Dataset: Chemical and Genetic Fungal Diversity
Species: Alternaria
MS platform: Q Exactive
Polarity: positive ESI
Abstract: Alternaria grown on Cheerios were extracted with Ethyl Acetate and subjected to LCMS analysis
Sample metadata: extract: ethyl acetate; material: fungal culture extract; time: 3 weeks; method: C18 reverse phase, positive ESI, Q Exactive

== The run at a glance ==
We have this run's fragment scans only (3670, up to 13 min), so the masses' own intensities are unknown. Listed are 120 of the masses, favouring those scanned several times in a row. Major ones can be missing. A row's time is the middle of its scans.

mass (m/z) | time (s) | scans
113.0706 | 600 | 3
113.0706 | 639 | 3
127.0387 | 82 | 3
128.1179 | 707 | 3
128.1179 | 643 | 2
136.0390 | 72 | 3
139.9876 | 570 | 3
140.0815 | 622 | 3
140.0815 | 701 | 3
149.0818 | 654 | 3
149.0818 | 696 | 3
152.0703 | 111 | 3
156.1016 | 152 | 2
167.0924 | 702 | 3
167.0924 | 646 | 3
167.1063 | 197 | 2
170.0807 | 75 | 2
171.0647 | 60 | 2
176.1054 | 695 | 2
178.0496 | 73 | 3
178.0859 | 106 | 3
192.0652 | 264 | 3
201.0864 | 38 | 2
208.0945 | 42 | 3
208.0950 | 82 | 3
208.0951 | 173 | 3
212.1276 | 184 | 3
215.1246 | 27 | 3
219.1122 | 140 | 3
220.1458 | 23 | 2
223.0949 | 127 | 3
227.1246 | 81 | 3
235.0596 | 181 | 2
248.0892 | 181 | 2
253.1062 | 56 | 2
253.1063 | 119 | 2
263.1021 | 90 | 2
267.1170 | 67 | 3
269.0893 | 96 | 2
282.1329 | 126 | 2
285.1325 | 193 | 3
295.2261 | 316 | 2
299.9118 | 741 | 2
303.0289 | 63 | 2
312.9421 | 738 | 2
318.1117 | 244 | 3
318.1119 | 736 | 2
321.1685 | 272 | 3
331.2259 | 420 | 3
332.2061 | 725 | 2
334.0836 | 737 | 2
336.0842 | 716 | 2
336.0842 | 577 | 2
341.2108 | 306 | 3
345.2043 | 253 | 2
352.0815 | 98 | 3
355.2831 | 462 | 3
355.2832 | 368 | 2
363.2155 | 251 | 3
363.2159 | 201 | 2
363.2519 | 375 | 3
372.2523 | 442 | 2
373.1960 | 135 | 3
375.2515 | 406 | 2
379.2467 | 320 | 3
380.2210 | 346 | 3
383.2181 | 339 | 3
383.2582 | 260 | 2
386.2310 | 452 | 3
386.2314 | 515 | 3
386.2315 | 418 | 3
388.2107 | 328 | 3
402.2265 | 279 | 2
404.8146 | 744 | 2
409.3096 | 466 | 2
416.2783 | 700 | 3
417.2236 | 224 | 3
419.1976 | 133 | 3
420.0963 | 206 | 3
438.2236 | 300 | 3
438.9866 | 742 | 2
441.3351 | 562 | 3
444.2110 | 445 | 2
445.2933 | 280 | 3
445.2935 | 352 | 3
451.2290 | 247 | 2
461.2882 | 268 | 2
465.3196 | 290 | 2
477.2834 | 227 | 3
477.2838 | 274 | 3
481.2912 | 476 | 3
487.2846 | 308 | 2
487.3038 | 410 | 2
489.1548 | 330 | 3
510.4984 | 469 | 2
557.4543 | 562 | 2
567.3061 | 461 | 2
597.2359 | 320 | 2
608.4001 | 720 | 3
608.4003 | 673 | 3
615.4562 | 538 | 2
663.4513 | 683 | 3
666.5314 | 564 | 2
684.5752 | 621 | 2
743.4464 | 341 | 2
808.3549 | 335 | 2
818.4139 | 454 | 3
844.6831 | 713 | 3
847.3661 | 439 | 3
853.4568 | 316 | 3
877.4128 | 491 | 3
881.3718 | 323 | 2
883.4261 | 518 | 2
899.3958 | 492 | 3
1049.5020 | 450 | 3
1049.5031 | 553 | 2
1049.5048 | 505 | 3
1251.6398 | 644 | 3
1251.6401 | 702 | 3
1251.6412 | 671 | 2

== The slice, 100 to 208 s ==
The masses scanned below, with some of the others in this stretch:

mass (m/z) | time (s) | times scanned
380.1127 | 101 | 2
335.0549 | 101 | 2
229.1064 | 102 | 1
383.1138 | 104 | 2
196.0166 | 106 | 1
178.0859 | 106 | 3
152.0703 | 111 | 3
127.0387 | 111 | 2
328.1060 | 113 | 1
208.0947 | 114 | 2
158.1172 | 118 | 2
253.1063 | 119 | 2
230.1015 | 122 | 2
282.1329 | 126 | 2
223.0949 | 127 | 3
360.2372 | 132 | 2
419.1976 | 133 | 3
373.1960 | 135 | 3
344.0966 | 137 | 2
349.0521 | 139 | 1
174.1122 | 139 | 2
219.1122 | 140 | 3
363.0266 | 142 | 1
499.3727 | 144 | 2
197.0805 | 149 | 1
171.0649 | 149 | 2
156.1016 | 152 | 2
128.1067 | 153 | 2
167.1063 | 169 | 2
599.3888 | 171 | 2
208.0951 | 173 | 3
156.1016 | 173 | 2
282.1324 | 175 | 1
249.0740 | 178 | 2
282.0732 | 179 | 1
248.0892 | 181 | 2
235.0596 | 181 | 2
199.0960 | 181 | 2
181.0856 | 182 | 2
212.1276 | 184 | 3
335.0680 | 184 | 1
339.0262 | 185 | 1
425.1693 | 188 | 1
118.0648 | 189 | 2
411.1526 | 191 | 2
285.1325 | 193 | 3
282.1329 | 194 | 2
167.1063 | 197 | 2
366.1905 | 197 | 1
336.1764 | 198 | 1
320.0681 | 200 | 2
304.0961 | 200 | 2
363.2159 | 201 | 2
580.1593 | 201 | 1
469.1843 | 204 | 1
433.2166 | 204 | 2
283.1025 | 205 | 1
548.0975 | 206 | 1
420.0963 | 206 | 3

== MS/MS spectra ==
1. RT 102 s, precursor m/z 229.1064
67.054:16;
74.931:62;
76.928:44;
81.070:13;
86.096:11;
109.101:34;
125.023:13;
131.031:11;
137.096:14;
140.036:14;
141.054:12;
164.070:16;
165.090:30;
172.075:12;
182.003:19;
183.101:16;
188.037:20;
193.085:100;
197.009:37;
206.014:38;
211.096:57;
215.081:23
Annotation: Mass differences fit H2O to 211.096, 2 H2O to 193.085, CH2O2 + H2O to 165.090, C6H10O5 to 67.054. By mass alone: 141.054 C7H9O3+, 137.096 C9H13O+, 125.023 C6H5O3+, 109.101 C8H13+, 86.096 C5H12N+, 81.070 C6H9+, 67.054 C5H7+. Formula: undetermined. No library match.

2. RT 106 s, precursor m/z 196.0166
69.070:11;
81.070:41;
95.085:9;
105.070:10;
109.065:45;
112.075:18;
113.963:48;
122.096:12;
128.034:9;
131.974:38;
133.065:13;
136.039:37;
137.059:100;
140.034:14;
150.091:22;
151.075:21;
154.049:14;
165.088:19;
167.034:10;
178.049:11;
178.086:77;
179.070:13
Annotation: Formula: undetermined. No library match.

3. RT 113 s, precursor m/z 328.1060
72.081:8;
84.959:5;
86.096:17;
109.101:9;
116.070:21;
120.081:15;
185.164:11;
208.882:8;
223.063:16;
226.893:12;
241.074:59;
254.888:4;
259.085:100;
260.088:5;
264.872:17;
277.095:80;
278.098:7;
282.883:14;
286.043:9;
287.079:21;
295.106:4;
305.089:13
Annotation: By mass alone: 120.081 C8H10N+, 116.070 C5H10NO2+, 109.101 C8H13+, 86.096 C5H12N+, 72.081 C4H10N+. Commonly read as 86.096 (leucine or isoleucine immonium), though other structures fit. Formula: undetermined. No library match.

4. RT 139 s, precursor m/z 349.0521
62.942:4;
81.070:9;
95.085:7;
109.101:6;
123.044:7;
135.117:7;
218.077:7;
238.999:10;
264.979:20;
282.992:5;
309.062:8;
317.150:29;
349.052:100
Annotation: Tentative composition C14H14NaO9+. Another ion of the same compound would help confirm this.

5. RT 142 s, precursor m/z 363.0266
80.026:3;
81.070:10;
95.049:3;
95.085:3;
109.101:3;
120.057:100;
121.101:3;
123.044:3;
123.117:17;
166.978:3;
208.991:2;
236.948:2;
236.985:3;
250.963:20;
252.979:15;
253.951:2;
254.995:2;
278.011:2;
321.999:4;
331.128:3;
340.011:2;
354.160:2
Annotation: Reads as iron adduct ion (FeC14H15N2O6+).

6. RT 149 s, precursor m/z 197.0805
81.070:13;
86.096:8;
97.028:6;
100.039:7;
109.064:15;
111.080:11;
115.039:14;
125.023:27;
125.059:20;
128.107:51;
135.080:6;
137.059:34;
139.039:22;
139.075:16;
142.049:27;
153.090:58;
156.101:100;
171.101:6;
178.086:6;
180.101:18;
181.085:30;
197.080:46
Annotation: C10H13O4+; most likely C10H12O4 as [M+H]+. No structure assigned.
Annotated peaks: 81.070 C6H9+ | 97.028 C5H5O2+ | 109.064 C7H9O+ | 111.080 C7H11O+ | 115.039 C5H7O3+ | 125.023 C6H5O3+ | 125.059 C7H9O2+ | 135.080 C9H11O+ | 137.059 C8H9O2+ | 139.039 C7H7O3+ | 139.075 C8H11O2+ | 153.090 C9H13O2+ | 197.080 C10H13O4+ precursor

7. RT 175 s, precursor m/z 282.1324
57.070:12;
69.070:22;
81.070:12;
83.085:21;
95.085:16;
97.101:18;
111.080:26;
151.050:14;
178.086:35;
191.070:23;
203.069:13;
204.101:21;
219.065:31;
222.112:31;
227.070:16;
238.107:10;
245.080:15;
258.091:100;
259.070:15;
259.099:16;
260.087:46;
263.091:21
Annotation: C14H20NO5+; most likely C14H19NO5 as [M+H]+. No structure assigned.
Annotated peaks: 57.070 C4H9+ | 69.070 C5H9+ | 81.070 C6H9+ | 83.085 C6H11+ | 95.085 C7H11+ | 97.101 C7H13+ | 111.080 C7H11O+ | 178.086 C10H12NO2+ | 191.070 C11H11O3+ | 203.069 C12H11O3+ | 204.101 C12H14NO2+ | 219.065 C12H11O4+ | 222.112 C12H16NO3+ | 238.107 C12H16NO4+

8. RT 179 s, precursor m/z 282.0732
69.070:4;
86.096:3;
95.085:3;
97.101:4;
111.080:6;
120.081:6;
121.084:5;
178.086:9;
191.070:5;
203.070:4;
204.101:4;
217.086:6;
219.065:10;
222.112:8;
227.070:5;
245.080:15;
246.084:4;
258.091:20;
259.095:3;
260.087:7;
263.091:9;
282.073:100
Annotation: Ion formula C14H13NNaO4+; adduct and structure open. Another ion of the same compound would help confirm this.

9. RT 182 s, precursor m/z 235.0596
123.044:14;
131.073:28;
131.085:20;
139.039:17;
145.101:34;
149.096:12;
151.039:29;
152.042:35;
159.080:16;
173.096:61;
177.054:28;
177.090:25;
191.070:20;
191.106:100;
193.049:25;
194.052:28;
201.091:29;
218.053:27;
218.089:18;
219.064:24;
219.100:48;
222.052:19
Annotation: Tentative composition C12H11O5+. Some main peaks are unassigned, so the spectrum may be mixed.

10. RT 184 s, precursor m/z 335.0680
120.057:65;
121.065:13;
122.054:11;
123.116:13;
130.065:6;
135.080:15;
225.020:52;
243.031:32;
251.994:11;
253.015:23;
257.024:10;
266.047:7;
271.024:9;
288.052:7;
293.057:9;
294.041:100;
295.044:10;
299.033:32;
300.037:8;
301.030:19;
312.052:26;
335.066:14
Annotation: By mass alone: 135.080 C9H11O+, 130.065 C9H8N+, 123.116 C9H15+. Formula: undetermined. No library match.

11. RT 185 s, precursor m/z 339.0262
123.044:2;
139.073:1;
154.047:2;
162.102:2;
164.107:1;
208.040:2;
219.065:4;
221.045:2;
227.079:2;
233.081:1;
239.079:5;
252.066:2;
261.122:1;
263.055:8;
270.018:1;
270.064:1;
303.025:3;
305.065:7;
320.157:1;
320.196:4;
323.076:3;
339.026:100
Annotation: By mass alone: 123.044 C7H7O2+. Formula: undetermined. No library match.

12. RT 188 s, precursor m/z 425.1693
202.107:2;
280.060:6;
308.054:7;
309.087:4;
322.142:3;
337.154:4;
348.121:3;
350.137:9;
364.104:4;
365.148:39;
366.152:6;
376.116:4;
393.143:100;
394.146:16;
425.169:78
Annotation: C23H25N2O6+; most likely C23H24N2O6 as [M+H]+. No structure assigned.
Annotated peaks: 280.060 C16H10NO4+ | 308.054 C17H10NO5+ | 309.087 C17H13N2O4+ | 350.137 C21H20NO4+ | 365.148 C21H21N2O4+ | 393.143 C22H21N2O5+ | 425.169 C23H25N2O6+ precursor

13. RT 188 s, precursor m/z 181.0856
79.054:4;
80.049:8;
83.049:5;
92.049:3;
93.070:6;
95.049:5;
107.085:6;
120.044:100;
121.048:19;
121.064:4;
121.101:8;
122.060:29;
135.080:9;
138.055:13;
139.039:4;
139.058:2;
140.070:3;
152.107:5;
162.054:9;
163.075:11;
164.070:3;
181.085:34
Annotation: Tentative composition C10H13O3+. Some main peaks are unassigned, so the spectrum may be mixed.

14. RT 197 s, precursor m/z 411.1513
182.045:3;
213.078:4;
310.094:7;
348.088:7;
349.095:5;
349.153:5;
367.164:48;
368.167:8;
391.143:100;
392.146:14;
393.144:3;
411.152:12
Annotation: Ion formula C20H24N2NaO6+; adduct and structure open. Another ion of the same compound would help confirm this. Some main peaks are unassigned, so the spectrum may be mixed.

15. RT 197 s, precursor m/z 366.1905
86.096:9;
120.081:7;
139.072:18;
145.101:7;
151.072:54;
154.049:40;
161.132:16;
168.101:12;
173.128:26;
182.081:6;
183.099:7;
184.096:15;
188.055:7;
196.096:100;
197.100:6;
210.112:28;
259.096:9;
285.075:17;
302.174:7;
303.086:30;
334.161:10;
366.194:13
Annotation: Tentative composition C19H28NO6+. A better scan would help confirm this.
Annotated peaks: 86.096 C5H12N+ | 120.081 C8H10N+ | 145.101 C11H13+ | 154.049 C7H8NO3+ | 161.132 C12H17+ | 168.101 C9H14NO2+ | 182.081 C9H12NO3+ | 184.096 C9H14NO3+ | 188.055 C7H10NO5+ | 196.096 C10H14NO3+ | 210.112 C11H16NO3+ | 302.174 C18H24NO3+ | 366.194 C19H28NO6+ precursor

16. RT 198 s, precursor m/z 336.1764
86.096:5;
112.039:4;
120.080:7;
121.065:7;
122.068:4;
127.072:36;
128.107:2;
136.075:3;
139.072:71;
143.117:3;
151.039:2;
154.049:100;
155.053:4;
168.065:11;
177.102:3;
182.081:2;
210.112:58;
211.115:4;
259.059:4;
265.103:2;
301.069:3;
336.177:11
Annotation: By mass alone: 168.065 C8H10NO3+, 154.049 C7H8NO3+, 121.065 C8H9O+, 120.080 C8H10N+. Formula: undetermined. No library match.

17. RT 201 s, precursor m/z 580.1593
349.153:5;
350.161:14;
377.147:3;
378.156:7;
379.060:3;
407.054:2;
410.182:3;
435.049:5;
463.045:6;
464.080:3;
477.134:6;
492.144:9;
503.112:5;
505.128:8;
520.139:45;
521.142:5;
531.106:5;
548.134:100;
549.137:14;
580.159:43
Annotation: Mass differences fit CH4O to 548.134, C2H4O2 to 520.139. Formula: undetermined. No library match.

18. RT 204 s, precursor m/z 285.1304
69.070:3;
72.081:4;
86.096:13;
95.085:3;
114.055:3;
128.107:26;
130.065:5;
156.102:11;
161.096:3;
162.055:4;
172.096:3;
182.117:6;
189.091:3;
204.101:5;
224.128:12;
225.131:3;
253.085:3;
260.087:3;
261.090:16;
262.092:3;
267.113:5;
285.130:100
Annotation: By mass alone: 156.102 C8H14NO2+, 130.065 C9H8N+, 128.107 C7H14NO+, 114.055 C5H8NO2+, 95.085 C7H11+, 86.096 C5H12N+, 72.081 C4H10N+, 69.070 C5H9+. Commonly read as 130.065 (indole methylene), 86.096 (leucine or isoleucine immonium), though other structures fit. Formula: undetermined. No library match.

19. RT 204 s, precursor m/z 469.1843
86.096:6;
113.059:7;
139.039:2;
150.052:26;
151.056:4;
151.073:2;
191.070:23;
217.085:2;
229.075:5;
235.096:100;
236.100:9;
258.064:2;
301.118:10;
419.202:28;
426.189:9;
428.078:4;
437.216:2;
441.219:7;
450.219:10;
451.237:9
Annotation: Tentative composition C26H29O8+.
Annotated peaks: 113.059 C6H9O2+ | 191.070 C11H11O3+ | 235.096 C13H15O4+

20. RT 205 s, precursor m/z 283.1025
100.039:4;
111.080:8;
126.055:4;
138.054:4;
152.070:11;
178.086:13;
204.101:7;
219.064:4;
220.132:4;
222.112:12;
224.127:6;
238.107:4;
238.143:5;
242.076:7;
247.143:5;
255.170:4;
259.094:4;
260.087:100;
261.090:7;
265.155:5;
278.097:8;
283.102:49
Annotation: By mass alone: 152.070 C8H10NO2+. Formula: undetermined. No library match.

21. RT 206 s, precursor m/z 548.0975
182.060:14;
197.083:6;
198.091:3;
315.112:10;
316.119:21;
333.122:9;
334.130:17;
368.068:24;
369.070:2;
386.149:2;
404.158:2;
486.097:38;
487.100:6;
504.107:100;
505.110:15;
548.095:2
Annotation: Mass differences fit CO2 to 504.107. Ranked ion formulas (unconfirmed): C23H27KNO10S+ 0.10. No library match.

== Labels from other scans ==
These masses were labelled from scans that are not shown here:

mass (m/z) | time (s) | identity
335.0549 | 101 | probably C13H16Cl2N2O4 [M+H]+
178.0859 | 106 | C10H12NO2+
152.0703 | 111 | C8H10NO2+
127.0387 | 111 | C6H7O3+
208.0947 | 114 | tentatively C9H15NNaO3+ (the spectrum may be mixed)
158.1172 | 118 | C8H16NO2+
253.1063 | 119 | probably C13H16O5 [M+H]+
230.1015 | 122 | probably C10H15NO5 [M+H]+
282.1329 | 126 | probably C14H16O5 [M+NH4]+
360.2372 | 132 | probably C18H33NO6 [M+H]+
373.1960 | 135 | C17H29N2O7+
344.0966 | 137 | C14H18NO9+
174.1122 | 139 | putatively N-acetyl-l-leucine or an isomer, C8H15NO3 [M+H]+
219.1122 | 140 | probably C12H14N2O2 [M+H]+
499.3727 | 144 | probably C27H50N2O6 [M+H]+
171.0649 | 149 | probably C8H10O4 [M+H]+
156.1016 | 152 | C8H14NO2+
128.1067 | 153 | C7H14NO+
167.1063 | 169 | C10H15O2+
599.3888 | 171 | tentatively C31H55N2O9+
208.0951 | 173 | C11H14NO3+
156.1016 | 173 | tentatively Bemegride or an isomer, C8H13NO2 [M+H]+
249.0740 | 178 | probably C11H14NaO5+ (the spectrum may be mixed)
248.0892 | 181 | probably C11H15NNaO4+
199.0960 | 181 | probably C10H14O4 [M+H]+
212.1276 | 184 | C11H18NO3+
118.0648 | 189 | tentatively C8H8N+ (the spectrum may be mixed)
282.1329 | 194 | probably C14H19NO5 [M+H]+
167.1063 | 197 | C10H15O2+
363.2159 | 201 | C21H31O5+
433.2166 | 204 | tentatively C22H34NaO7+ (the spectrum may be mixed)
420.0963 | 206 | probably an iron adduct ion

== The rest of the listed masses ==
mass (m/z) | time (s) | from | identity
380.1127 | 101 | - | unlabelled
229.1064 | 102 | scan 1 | unlabelled
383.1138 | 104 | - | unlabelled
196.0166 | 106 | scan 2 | unlabelled
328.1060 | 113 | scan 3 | unlabelled
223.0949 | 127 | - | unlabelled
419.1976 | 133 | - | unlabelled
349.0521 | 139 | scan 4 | tentatively C14H14NaO9+
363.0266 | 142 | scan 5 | probably an iron adduct ion
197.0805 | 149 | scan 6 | probably C10H12O4 [M+H]+
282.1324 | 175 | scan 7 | probably C14H19NO5 [M+H]+
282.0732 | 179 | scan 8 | probably C14H13NNaO4+
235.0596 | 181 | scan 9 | tentatively C12H11O5+ (the spectrum may be mixed)
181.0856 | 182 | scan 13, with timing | probably [M+H-H2O]+ of the molecule that gives 199.0960 (C10H14O4)
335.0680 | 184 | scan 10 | unlabelled
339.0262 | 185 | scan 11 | unlabelled
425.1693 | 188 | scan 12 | probably C23H24N2O6 [M+H]+
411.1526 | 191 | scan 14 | probably C20H24N2NaO6+ (the spectrum may be mixed)
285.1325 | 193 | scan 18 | unlabelled
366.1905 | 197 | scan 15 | tentatively C19H28NO6+
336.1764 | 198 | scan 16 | unlabelled
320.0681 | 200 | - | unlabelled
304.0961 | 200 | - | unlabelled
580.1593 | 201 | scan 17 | unlabelled
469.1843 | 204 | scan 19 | tentatively C26H29O8+
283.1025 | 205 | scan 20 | unlabelled
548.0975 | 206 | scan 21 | unlabelled

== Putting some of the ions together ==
- At 181 s, 2 masses probably come from one molecule, C10H14O4: 199.0960 [M+H]+ and 181.0856 [M+H-H2O]+.